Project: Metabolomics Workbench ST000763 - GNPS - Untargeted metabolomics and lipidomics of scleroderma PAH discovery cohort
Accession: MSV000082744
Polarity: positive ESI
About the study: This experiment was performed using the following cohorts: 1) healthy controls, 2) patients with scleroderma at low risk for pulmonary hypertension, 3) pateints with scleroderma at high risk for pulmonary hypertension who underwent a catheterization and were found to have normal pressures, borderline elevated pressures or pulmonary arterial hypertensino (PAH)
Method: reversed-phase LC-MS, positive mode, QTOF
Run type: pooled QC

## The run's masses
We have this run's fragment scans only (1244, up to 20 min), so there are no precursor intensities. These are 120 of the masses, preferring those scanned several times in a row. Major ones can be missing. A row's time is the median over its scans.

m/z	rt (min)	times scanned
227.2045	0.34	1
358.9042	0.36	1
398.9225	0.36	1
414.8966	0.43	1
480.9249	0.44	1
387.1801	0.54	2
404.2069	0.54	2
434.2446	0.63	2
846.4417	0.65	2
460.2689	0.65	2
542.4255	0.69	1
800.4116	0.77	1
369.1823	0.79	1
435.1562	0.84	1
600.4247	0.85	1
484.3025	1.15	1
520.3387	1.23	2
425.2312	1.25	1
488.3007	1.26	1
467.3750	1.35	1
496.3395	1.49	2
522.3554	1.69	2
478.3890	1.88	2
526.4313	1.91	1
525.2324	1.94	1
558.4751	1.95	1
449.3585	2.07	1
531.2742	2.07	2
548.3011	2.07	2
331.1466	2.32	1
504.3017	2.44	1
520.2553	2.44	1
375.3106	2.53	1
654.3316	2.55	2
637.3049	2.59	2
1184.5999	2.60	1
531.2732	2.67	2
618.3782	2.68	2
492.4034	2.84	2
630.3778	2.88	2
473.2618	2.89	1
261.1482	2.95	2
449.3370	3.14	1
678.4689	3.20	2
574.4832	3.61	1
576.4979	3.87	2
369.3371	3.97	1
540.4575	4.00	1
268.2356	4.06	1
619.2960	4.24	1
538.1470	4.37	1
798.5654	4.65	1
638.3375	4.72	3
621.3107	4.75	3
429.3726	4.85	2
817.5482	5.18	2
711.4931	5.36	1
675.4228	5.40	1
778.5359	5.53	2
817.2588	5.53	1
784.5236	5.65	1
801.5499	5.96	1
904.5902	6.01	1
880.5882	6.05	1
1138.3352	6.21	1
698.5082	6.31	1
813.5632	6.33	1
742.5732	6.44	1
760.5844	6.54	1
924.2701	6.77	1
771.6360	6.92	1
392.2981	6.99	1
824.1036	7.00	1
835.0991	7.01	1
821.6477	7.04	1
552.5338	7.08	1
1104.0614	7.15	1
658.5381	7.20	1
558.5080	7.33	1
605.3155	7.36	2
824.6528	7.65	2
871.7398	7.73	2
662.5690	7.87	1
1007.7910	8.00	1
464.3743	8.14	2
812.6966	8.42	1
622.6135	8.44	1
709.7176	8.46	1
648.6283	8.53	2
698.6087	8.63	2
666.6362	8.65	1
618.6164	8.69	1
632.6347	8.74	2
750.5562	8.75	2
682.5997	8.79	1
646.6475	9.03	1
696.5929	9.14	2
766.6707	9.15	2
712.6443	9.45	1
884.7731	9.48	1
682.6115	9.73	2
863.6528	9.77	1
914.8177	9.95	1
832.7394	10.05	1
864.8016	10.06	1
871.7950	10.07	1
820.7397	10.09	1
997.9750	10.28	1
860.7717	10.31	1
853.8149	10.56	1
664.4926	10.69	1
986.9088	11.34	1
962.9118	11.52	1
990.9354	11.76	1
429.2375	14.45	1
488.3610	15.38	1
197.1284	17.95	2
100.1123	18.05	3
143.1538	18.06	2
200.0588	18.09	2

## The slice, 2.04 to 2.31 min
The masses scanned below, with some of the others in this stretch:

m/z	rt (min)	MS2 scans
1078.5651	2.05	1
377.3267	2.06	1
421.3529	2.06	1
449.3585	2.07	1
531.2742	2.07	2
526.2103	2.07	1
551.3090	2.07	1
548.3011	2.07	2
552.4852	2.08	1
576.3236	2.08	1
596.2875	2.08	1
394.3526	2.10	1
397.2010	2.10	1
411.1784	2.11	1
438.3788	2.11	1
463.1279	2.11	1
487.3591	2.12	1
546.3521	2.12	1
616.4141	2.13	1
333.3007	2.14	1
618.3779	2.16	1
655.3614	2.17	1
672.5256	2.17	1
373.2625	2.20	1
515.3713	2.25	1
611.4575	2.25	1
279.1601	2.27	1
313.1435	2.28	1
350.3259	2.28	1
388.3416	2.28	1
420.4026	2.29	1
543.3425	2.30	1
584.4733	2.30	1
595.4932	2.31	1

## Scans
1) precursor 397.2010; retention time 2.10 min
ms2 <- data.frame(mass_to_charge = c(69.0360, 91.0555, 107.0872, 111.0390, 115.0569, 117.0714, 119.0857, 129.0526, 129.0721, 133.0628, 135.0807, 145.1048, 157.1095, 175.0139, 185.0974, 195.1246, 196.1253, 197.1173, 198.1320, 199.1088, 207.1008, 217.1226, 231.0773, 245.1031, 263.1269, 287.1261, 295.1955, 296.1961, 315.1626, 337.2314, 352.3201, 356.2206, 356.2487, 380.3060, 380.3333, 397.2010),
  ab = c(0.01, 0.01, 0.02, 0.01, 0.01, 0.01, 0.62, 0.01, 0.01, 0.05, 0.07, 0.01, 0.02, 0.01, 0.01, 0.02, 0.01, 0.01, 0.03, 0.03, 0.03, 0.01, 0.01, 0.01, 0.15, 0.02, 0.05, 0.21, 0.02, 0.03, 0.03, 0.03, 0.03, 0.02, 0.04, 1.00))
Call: Ion formula C24H29O5+; adduct and structure open. This scan alone may not settle the call.
Chance of each structure for C24H30O6 [M+H-H2O]+:
17% Dimethyldibenzylidene sorbitol, Cc1ccc(C2OC3COC(c4ccc(C)c(C)c4)OC3C(C(O)CO)O2)cc1C
6% Cc1ccc(C)c(C2OC3COC(c4cc(C)ccc4C)OC3C(C(O)CO)O2)c1
77% other
Peak formulas, by exact mass:
119.0857 C9H11+
135.0807 C9H11O+
207.1008 C12H15O3+
263.1269 C15H19O4+
397.2010 precursor

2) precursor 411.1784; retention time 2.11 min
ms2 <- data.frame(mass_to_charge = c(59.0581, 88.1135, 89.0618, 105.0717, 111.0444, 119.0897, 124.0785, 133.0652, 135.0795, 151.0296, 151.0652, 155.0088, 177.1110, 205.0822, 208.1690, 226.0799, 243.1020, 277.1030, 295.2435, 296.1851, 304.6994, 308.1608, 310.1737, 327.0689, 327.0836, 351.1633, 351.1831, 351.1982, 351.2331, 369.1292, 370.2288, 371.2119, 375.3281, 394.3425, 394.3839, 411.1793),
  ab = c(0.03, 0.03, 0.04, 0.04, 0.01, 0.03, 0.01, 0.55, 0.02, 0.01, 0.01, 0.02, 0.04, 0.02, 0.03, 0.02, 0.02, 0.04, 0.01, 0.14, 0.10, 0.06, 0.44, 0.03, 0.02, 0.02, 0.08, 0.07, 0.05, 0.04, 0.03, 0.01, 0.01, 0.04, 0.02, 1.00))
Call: Ion formula probably C24H27O6+.

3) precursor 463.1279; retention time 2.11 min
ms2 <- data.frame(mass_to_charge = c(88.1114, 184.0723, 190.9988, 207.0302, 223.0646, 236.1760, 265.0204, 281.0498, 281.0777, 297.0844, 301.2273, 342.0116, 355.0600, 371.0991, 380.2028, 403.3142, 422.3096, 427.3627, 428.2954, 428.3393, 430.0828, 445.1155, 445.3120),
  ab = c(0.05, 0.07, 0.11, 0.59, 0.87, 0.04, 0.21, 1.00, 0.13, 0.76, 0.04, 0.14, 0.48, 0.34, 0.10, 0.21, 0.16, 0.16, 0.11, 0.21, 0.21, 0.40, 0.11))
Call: Reads as siloxane background ion. This scan alone may not settle the call.

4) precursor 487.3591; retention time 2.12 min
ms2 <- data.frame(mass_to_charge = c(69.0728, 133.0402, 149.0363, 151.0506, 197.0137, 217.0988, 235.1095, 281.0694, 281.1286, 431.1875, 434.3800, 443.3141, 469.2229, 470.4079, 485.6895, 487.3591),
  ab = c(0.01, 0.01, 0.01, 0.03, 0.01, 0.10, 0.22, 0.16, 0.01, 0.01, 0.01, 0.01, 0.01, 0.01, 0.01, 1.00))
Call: Ion formula C25H52NaO7+; adduct and structure open. Another ion of the same compound would help confirm this.

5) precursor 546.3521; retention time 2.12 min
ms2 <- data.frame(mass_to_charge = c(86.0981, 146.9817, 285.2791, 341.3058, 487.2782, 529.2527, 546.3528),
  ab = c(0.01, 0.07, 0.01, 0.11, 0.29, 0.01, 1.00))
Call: Likely the lipid LPC 18:0 (C26H54NO7P, [M+Na]+).
Peak formulas, by exact mass:
146.9817 C2H5NaO4P+
341.3058 C21H41O3+
487.2782 C23H45NaO7P+ loss of C3H9N
546.3528 precursor

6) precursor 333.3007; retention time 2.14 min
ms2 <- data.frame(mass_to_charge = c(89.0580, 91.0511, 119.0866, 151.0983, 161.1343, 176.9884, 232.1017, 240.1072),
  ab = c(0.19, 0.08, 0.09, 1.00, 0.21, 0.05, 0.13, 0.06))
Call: Ion formula C19H41O4+; adduct and structure open. This scan alone may not settle the call.

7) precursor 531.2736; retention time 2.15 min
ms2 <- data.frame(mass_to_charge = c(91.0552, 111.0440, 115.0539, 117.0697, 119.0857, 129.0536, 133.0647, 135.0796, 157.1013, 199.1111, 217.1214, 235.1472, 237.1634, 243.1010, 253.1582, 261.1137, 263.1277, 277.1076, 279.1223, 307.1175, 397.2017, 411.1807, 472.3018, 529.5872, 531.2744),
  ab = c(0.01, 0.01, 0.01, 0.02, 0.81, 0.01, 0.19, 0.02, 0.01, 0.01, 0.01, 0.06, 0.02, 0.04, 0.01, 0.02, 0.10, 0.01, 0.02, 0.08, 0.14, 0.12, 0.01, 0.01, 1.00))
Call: Ion formula probably C33H39O6+. Another ion of the same compound would help confirm this.
Peak formulas, by exact mass:
119.0857 C9H11+
133.0647 C9H9O+
235.1472 C18H19+
243.1010 C15H15O3+
263.1277 C15H19O4+
307.1175 C16H19O6+
397.2017 C24H29O5+
411.1807 C24H27O6+
531.2744 precursor

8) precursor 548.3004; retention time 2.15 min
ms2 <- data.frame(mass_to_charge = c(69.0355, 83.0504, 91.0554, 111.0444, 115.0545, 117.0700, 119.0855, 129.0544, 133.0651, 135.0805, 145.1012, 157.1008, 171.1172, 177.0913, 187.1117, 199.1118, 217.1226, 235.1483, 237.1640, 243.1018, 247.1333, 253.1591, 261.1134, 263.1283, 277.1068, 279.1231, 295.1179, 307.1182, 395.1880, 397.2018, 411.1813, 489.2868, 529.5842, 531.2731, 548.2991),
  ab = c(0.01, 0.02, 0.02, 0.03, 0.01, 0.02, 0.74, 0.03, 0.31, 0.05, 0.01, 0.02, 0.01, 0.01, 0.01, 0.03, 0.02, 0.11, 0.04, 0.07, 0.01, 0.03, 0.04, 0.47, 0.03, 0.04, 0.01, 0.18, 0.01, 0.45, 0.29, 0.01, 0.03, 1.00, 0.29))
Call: Likely formula C33H38O6 ([M+NH4]+, ion C33H42NO6+).
Peak formulas, by exact mass:
119.0855 C9H11+
133.0651 C9H9O+
135.0805 C9H11O+
235.1483 C18H19+
237.1640 C18H21+
243.1018 C15H15O3+
263.1283 C15H19O4+
307.1182 C16H19O6+
397.2018 C24H29O5+
411.1813 C24H27O6+
531.2731 C33H39O6+ loss of NH3
548.2991 precursor

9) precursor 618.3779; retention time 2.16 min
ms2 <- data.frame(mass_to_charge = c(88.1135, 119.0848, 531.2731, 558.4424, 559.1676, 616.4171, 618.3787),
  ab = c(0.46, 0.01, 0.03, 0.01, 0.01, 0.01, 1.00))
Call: Low-mass fragments fit 88.1135 C5H14N+. Formula candidates: C38H52NO6+, score 0.12.

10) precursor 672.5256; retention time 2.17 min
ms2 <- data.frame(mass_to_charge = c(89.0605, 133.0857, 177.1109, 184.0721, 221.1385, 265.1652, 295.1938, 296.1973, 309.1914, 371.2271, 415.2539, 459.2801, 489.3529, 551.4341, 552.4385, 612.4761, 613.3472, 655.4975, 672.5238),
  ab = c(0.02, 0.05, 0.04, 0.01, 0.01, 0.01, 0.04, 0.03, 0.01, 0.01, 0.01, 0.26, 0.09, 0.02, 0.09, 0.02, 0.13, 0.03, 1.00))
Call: Likely formula C34H70O11 ([M+NH4]+, ion C34H74NO11+). Class: Organooxygen compounds.
Chance of each structure for C34H70O11 [M+NH4]+:
35% CCCCCCCCCCCCCCOCCOCCOCCOCCOCCOCCOCCOCCOCCOCCO
5% CCCCCCCCCCCCC(C)OCCOCCOCCOCCOCCOCCOCCOCCOCCOCCO (in silico)
60% other
Peak formulas, by exact mass:
89.0605 C4H9O2+
133.0857 C6H13O3+
221.1385 C10H21O5+
295.1938 C20H25NO+•
296.1973 C17H28O4+•
415.2539 C18H39O10+
459.2801 C20H43O11+
552.4385 C33H60O6+•
655.4975 C34H71O11+ loss of NH3
672.5238 precursor

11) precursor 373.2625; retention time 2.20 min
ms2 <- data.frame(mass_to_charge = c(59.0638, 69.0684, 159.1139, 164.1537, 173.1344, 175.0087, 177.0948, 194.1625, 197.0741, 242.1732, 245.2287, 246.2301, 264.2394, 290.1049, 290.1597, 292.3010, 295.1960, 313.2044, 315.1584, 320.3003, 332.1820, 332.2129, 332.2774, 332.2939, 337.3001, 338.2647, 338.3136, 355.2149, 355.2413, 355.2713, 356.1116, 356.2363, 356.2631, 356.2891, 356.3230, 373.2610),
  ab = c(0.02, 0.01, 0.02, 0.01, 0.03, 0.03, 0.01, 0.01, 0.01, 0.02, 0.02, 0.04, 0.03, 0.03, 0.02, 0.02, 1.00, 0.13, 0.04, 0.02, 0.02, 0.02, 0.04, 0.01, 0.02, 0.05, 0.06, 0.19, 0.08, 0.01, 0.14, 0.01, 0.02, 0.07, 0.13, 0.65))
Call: Formula candidates: C18H37N4O2S+, score 0.20.

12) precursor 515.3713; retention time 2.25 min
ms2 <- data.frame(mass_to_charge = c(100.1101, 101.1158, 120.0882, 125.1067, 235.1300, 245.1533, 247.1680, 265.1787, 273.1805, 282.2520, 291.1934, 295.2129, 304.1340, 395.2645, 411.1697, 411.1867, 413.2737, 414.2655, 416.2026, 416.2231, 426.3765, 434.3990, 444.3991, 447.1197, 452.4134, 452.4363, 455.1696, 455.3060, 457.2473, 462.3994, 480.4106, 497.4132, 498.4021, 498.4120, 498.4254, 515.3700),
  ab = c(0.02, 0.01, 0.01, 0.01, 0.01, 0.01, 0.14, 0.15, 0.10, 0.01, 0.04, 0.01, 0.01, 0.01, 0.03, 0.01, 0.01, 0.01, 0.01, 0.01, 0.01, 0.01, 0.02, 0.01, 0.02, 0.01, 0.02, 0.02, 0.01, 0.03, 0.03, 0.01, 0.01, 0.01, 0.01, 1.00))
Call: Ion formula probably C30H52NaO5+. This scan alone may not settle the call.
Peak formulas, by exact mass:
291.1934 C16H28NaO3+
515.3700 precursor

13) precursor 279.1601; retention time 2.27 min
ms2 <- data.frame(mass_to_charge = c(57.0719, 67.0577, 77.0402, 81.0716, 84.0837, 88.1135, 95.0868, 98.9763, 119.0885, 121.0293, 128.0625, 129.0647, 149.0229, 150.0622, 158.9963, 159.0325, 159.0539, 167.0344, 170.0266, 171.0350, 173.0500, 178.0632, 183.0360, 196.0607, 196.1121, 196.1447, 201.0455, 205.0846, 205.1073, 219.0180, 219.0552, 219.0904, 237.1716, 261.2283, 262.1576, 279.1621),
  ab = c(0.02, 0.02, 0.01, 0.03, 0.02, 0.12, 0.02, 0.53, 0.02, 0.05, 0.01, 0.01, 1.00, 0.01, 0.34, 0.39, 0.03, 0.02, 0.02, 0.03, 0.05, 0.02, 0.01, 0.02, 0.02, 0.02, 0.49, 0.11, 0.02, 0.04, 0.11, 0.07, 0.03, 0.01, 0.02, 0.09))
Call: Reads as calcium adduct ion (CaC10H27N2O4+).

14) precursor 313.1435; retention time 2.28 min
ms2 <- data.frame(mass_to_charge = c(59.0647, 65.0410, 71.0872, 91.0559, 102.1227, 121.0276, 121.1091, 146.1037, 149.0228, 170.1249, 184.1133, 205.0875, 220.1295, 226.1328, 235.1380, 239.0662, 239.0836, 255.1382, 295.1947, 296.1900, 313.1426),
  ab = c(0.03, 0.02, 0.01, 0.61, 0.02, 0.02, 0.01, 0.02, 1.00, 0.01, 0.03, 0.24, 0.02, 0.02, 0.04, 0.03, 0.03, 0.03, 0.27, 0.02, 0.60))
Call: Likely Benzyl butyl phthalate, CCCCOC(=O)c1ccccc1C(=O)OCc1ccccc1 or a close isomer (C19H20O4, [M+H]+). This scan alone may not settle the call.
Peak formulas, by exact mass:
149.0228 C8H5O3+
205.0875 C12H13O3+
313.1426 precursor

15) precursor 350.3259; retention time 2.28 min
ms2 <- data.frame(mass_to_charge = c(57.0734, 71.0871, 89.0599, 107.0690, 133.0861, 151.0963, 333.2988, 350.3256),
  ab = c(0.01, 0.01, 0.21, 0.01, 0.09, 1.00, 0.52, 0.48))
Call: Tentatively 2-[2-(2-tridecoxyethoxy)ethoxy]ethanol, CCCCCCCCCCCCCOCCOCCOCCO or a related isomer (C19H40O4, [M+NH4]+).
Peak formulas, by exact mass:
151.0963 C6H15O4+
333.2988 C19H41O4+ loss of NH3
350.3256 precursor

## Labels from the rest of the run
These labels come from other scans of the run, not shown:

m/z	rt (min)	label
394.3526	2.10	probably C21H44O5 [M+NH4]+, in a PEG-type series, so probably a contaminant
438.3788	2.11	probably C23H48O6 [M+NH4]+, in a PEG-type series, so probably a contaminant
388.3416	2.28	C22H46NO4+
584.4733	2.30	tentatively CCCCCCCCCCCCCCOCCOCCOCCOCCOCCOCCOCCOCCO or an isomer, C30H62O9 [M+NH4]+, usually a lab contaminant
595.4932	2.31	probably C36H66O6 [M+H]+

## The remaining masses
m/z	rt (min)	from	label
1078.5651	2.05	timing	probably [2M+NH4]+ of the molecule that gives 548.3011 (C33H38O6)
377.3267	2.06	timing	probably [M+H]+ of the molecule that gives 394.3526 (C21H44O5), in a PEG-type series, so probably a contaminant
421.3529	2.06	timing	probably [M+H]+ of the molecule that gives 438.3788 (C23H48O6), in a PEG-type series, so probably a contaminant
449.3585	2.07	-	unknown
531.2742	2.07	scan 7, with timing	probably [M+H]+ of the molecule that gives 548.3011 (C33H38O6)
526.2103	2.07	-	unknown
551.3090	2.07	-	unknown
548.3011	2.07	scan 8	probably C33H38O6 [M+NH4]+
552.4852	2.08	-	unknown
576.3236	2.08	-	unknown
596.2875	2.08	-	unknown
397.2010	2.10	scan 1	probably C24H29O5+
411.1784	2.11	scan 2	tentatively C24H27O6+
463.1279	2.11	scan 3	probably a siloxane background ion
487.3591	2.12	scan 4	probably C25H52NaO7+
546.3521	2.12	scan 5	likely LPC 18:0, C26H54NO7P [M+Na]+
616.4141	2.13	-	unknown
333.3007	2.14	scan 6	probably C19H41O4+
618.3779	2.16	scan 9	unknown
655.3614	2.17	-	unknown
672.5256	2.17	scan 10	probably C34H70O11 [M+NH4]+
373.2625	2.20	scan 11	unknown
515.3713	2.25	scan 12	tentatively C30H52NaO5+
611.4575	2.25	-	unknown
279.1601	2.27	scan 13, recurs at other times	probably a calcium adduct ion (perhaps background, or a peak's tail)
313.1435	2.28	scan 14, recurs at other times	likely Benzyl butyl phthalate or an isomer, C19H20O4 [M+H]+, usually a lab contaminant (perhaps background, or a peak's tail)
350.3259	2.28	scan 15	tentatively 2-[2-(2-tridecoxyethoxy)ethoxy]ethanol or an isomer, C19H40O4 [M+NH4]+, usually a lab contaminant
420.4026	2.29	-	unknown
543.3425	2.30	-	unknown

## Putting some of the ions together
- At 2.07 min, 3 masses probably come from one molecule, C33H38O6: 548.3011 [M+NH4]+, 531.2742 [M+H]+ and 1078.5651 [2M+NH4]+.
- At 2.10 min, 2 masses probably come from one molecule, C21H44O5, in a PEG-type series, so probably a contaminant: 394.3526 [M+NH4]+ and 377.3267 [M+H]+.
- At 2.11 min, 2 masses probably come from one molecule, C23H48O6, in a PEG-type series, so probably a contaminant: 438.3788 [M+NH4]+ and 421.3529 [M+H]+.